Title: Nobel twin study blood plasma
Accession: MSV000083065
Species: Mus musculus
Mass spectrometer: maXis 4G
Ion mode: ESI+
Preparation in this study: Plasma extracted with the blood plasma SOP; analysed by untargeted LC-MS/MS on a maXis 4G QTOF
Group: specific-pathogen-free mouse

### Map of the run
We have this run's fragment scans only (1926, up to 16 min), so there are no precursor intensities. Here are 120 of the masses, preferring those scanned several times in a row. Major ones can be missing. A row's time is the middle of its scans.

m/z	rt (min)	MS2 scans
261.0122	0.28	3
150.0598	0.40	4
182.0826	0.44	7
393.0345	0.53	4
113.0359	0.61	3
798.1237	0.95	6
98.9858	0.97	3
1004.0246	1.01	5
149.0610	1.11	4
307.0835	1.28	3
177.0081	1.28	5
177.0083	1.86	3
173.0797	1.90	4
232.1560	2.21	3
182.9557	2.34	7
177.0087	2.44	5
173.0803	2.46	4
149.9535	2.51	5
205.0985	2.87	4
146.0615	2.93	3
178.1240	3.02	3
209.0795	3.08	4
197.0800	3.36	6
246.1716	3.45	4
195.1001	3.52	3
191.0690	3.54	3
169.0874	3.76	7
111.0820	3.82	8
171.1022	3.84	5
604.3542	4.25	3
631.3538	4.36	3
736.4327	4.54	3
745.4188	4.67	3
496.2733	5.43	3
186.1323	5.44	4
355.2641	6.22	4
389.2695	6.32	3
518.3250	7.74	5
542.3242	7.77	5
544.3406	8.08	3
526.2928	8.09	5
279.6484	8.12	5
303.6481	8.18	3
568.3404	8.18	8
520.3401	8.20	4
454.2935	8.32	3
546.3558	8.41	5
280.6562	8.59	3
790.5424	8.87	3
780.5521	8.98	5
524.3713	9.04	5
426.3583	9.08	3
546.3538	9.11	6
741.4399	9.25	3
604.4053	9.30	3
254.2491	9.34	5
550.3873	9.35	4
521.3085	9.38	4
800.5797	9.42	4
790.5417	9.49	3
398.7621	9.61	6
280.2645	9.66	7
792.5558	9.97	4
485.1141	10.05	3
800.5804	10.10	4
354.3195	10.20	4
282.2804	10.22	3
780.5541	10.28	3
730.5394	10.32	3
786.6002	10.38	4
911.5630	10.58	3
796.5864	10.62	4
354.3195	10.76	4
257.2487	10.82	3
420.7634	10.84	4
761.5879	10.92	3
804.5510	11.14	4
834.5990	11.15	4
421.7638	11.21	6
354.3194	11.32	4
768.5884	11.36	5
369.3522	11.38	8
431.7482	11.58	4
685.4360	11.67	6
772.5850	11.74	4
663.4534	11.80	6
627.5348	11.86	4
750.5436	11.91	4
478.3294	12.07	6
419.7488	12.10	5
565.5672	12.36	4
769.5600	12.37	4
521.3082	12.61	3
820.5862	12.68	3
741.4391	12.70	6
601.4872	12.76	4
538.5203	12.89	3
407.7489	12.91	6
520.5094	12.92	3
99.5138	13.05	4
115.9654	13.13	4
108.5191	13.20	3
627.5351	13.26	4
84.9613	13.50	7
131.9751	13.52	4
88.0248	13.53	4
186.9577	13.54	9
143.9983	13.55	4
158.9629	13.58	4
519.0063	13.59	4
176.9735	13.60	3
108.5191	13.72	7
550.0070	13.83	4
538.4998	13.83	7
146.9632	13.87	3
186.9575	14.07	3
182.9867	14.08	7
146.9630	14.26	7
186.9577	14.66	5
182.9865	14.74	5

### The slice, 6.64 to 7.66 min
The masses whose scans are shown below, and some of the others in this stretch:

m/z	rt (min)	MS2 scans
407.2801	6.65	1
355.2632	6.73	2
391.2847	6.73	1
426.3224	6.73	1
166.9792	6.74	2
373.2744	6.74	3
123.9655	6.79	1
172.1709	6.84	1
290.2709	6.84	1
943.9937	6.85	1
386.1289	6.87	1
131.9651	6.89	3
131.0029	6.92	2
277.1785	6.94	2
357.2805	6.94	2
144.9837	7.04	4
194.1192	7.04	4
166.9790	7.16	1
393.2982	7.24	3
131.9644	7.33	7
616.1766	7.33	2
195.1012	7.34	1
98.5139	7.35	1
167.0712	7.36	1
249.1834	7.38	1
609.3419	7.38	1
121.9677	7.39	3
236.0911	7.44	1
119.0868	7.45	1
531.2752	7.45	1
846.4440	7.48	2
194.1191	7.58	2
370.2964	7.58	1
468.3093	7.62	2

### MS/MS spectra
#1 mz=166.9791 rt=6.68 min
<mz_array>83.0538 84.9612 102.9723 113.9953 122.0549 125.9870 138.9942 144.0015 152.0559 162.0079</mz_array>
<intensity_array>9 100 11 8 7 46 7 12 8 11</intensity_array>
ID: Likely inorganic or metal-containing ion. Estimated probability 0.80.

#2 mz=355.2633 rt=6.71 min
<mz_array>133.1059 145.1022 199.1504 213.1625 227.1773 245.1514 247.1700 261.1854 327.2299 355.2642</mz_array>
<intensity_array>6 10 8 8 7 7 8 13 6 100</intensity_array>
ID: Composition C24H35O2+; not identified further.

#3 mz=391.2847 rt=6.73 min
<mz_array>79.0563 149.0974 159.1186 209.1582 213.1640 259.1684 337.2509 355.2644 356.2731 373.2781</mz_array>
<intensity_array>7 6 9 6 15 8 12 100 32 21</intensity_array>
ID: [M+H]+ of C24H38O4; a weak lead is 12-Ketolithocholic acid, CC(CCC(=O)O)C1CCC2C3CCC4CC(O)CCC4(C)C3CC(=O)C12C or something close to it. A better scan would help confirm this. Estimated probability 0.52.
Possible structures for C24H38O4 [M+H]+ (probability):
- 0.10 12-Ketolithocholic acid, CC(CCC(=O)O)C1CCC2C3CCC4CC(O)CCC4(C)C3CC(=O)C12C
- 0.05 3beta-Hydroxy-11-oxo-5beta-cholan-24-oic Acid, CC(CCC(=O)O)C1CCC2C3CCC4CC(O)CCC4(C)C3C(=O)CC12C
- 0.85 none of these
Annotated peaks:
- 373.2781 C24H37O3+ loss of H2O
- 356.2731 C24H36O2+•
- 355.2644 C24H35O2+ loss of 2 H2O
- 159.1186 C12H15+
- 149.0974 C10H13O+

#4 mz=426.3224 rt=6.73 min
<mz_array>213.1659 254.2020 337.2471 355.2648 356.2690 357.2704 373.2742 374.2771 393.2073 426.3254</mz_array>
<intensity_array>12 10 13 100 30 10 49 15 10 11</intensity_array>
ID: [M+NH4]+ of C24H40O5; a weak lead is cholic acid, CC(CCC(=O)O)C1CCC2C3C(O)CC4CC(O)CCC4(C)C3CC(O)C12C or something close to it.

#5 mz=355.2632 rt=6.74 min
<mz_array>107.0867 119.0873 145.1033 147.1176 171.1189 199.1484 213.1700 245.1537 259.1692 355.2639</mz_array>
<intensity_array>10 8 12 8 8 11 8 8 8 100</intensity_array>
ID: Best ion formula, uncertain: C24H35O2+.

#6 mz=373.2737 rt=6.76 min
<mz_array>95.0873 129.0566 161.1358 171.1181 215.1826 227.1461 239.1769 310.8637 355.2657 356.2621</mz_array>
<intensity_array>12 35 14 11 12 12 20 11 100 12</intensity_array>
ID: Best ion formula, uncertain: C24H37O3+. Estimated probability 0.86.
Annotated peaks:
- 355.2657 C24H35O2+ loss of H2O
- 227.1461 C16H19O+
- 215.1826 C16H23+
- 171.1181 C13H15+
- 129.0566 C6H9O3+
- 95.0873 C7H11+

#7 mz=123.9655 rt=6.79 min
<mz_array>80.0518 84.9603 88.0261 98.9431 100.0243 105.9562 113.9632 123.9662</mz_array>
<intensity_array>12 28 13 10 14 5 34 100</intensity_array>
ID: Likely inorganic or metal-containing ion. Estimated probability 0.65.

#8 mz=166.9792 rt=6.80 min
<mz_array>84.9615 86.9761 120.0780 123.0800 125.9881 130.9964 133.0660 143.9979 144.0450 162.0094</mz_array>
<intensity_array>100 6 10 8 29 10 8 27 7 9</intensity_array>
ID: Probably not a sample metabolite as such: iron adduct ion, FeC3H10NOCl+. Estimated probability 0.61.

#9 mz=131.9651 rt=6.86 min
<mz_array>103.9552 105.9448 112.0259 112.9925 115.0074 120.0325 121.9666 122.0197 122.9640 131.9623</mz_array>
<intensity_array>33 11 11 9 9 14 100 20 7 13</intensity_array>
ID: Likely inorganic or metal-containing ion. Estimated probability 0.80.

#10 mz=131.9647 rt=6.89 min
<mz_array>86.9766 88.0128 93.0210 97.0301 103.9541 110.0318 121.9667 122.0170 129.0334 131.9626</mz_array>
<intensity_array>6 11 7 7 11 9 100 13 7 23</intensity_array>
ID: Likely inorganic or metal-containing ion. Estimated probability 0.80.

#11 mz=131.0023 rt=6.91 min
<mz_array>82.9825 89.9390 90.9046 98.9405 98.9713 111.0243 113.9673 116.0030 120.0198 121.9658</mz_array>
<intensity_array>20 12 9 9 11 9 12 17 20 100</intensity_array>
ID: Likely inorganic or metal-containing ion. Estimated probability 0.65.

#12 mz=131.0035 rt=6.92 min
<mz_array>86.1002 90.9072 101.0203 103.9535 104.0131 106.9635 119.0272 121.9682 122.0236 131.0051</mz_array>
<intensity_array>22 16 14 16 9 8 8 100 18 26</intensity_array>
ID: Likely inorganic or metal-containing ion. Estimated probability 0.80.

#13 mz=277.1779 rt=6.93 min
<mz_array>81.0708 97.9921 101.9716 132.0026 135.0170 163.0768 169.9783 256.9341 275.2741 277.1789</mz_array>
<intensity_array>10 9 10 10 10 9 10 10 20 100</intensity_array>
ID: Best ion formula, uncertain: C15H26NaO3+. Another ion of the same compound would help confirm this.

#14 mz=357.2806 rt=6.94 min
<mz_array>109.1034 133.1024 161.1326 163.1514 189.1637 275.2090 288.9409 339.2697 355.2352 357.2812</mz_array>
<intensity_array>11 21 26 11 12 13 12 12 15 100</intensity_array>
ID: Best ion formula, uncertain: C24H37O2+.

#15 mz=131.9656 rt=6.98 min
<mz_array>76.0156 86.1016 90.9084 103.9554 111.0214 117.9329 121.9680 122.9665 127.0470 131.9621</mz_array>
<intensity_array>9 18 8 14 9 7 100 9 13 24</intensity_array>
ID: Likely inorganic or metal-containing ion. Estimated probability 0.80.

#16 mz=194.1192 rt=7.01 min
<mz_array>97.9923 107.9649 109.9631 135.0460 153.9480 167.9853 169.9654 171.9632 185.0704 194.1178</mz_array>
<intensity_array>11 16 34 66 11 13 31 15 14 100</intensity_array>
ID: Best ion formula, uncertain: C11H16NO2+. A better scan would help confirm this.

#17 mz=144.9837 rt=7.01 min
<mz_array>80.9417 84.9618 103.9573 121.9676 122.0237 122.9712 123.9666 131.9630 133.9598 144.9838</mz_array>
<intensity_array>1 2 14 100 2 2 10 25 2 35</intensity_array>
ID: Best ion formula, uncertain: C5H2N2NaS+. The call may need more than this one scan. Some main peaks are unassigned, so the spectrum may be mixed.

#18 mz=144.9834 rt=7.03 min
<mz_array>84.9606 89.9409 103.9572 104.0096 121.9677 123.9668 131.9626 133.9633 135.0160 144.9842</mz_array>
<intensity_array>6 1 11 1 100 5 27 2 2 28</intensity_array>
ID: Likely inorganic or metal-containing ion. A better scan would help confirm this. Estimated probability 0.61.

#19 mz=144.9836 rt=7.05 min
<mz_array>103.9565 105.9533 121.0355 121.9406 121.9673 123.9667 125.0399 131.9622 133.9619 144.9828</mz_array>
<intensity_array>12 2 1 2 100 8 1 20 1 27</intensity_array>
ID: Best ion formula, uncertain: C5H2N2NaS+. The call may need more than this one scan. Some main peaks are unassigned, so the spectrum may be mixed.

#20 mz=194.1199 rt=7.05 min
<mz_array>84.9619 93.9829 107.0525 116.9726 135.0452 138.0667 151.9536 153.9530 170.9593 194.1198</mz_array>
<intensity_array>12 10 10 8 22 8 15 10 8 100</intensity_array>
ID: No formula scored well. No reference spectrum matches.

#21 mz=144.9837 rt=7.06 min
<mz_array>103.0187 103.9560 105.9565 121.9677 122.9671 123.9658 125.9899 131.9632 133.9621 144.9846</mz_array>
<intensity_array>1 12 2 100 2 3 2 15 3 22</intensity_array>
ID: Best ion formula, uncertain: C5H2N2NaS+. The call may need more than this one scan. Some main peaks are unassigned, so the spectrum may be mixed.

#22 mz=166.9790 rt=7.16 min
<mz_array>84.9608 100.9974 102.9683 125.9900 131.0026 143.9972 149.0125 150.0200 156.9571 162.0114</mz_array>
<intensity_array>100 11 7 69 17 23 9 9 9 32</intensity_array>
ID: Probably not a sample metabolite as such: iron adduct ion, FeC6H7O2+. Estimated probability 0.90.

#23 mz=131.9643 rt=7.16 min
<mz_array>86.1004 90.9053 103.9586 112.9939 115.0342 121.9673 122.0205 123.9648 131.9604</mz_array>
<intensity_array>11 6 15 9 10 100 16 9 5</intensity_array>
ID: Likely inorganic or metal-containing ion. Estimated probability 0.80.

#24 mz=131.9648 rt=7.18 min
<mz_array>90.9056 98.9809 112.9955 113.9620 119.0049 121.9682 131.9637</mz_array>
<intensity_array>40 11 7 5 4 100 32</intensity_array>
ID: Likely inorganic or metal-containing ion. A better scan would help confirm this. Estimated probability 0.76.

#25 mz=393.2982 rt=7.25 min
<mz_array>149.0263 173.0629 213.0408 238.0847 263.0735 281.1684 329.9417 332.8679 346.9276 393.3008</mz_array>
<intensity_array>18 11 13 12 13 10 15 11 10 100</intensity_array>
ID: Best ion formula, uncertain: C24H41O4+. A better scan would help confirm this. Some main peaks are unassigned, so the spectrum may be mixed.

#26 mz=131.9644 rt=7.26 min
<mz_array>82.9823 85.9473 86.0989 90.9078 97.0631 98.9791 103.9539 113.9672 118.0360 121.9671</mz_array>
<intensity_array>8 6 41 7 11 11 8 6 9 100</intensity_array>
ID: Likely inorganic or metal-containing ion. Estimated probability 0.80.

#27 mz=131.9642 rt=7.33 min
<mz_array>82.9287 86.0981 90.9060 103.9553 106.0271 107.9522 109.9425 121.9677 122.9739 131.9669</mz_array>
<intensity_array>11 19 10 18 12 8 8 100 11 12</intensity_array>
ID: Likely inorganic or metal-containing ion. Estimated probability 0.80.

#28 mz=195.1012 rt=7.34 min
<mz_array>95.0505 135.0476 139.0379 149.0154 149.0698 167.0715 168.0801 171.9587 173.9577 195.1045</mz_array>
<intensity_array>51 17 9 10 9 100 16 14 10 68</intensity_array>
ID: C11H15O3+; most likely C11H14O3 as [M+H]+. No structure assigned. Estimated probability 0.90.
Possible structures for C11H14O3 [M+H]+ (probability):
- 0.26 Butyl paraben, CCCCOC(=O)c1ccc(O)cc1
- 0.18 Ethyl 4-ethoxybenzoate, CCOC(=O)c1ccc(OCC)cc1
- 0.56 none of these
Annotated peaks:
- 195.1045 precursor
- 168.0801 C9H12O3+•
- 167.0715 C9H11O3+ loss of C2H4
- 95.0505 C6H7O+

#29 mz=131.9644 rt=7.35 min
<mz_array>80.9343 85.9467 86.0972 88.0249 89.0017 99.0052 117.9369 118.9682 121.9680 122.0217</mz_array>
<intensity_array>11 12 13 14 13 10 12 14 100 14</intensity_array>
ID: Likely inorganic or metal-containing ion. A better scan would help confirm this. Estimated probability 0.78.

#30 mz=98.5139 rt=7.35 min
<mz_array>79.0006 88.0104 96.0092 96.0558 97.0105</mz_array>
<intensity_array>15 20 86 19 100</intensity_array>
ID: No formula scored well. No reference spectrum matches.

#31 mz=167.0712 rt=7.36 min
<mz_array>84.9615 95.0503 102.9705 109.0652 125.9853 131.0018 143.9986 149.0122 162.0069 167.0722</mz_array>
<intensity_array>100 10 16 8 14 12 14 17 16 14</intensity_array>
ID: Best ion formula, uncertain: C9H11O3+. Some main peaks are unassigned, so the spectrum may be mixed.

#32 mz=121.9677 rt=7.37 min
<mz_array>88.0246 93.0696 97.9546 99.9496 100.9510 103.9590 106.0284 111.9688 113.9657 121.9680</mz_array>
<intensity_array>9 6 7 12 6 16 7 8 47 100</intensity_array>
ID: Likely inorganic or metal-containing ion. Estimated probability 0.80.

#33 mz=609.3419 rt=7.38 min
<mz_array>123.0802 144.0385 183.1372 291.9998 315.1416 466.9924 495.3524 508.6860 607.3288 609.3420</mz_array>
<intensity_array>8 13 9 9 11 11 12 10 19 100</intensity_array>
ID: Composition C34H50NaO8+; not identified further. Another ion of the same compound would help confirm this.

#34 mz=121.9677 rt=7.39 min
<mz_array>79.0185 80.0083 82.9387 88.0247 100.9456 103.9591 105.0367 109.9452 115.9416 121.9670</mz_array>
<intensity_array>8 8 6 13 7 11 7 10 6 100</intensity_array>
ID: Likely inorganic or metal-containing ion. A better scan would help confirm this. Estimated probability 0.74.

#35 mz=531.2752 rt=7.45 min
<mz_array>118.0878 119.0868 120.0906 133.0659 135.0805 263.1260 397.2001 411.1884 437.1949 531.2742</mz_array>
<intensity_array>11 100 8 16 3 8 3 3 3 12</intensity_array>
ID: No formula scored well. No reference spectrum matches.

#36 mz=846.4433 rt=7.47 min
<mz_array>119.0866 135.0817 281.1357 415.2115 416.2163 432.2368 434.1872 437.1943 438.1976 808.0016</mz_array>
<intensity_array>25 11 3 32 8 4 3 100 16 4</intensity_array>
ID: Best ion formula, uncertain: C48H64NO12+. Another ion of the same compound would help confirm this. Estimated probability 0.76.
Annotated peaks:
- 437.1943 C33H25O+
- 415.2115 C31H27O+
- 135.0817 C9H11O+
- 119.0866 C9H11+

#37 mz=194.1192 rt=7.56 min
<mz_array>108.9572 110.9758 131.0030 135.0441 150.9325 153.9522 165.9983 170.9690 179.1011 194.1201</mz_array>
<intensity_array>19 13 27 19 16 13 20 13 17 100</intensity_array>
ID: Best ion formula, uncertain: C11H16NO2+. A better scan would help confirm this. Some main peaks are unassigned, so the spectrum may be mixed.

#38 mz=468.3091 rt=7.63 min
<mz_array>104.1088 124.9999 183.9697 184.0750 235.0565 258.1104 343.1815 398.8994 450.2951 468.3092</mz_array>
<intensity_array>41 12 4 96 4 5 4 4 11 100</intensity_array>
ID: lysophosphatidylcholine; LPC 14:0; C22H46NO7P; [M+H]+. Branching and the place of the chain on the backbone are not determined.
Annotated peaks:
- 468.3092 precursor
- 184.0750 C5H15NO4P+
- 124.9999 C2H6O4P+
- 104.1088 C5H14NO+

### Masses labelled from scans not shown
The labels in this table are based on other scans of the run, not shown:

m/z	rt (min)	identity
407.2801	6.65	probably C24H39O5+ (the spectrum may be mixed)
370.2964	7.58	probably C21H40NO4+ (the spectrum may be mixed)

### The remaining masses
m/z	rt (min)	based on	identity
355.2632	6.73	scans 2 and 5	probably C24H35O2+
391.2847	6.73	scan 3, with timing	tentatively 12-Ketolithocholic acid or an isomer, C24H38O4 [M+H]+, though it may just be [M+H-H2O]+ of the molecule that gives 426.3224 (tentatively cholic acid or an isomer)
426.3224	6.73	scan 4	tentatively cholic acid or an isomer, C24H40O5 [M+NH4]+
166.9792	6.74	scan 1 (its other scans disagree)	probably an inorganic or metal-containing ion
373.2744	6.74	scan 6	tentatively C24H37O3+
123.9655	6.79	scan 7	probably an inorganic or metal-containing ion
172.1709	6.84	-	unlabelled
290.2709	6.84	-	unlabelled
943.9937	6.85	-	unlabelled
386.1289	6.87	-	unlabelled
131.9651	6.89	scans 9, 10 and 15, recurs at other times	probably an inorganic or metal-containing ion (perhaps background, or a peak's tail)
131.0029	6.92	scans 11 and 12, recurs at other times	probably an inorganic or metal-containing ion (perhaps background, or a peak's tail)
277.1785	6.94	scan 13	tentatively C15H26NaO3+
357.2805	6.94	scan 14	tentatively C24H37O2+
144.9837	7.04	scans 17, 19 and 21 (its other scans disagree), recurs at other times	tentatively C5H2N2NaS+ (the spectrum may be mixed) (perhaps background, or a peak's tail)
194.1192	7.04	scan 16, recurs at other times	tentatively C11H16NO2+ (perhaps background, or a peak's tail)
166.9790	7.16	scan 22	probably an iron adduct ion
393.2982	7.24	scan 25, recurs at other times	tentatively C24H41O4+ (the spectrum may be mixed) (perhaps background, or a peak's tail)
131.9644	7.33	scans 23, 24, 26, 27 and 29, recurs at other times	probably an inorganic or metal-containing ion (perhaps background, or a peak's tail)
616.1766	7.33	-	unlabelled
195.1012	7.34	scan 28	probably C11H14O3 [M+H]+
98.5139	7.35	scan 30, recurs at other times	unlabelled (perhaps background, or a peak's tail)
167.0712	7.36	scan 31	tentatively C9H11O3+ (the spectrum may be mixed)
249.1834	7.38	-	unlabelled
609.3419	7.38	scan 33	probably C34H50NaO8+
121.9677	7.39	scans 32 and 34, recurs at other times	probably an inorganic or metal-containing ion (perhaps background, or a peak's tail)
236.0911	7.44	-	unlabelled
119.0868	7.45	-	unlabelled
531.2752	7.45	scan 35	unlabelled
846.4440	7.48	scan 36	tentatively C48H64NO12+
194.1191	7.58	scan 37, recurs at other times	tentatively C11H16NO2+ (the spectrum may be mixed) (perhaps background, or a peak's tail)
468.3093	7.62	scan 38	LPC 14:0, C22H46NO7P [M+H]+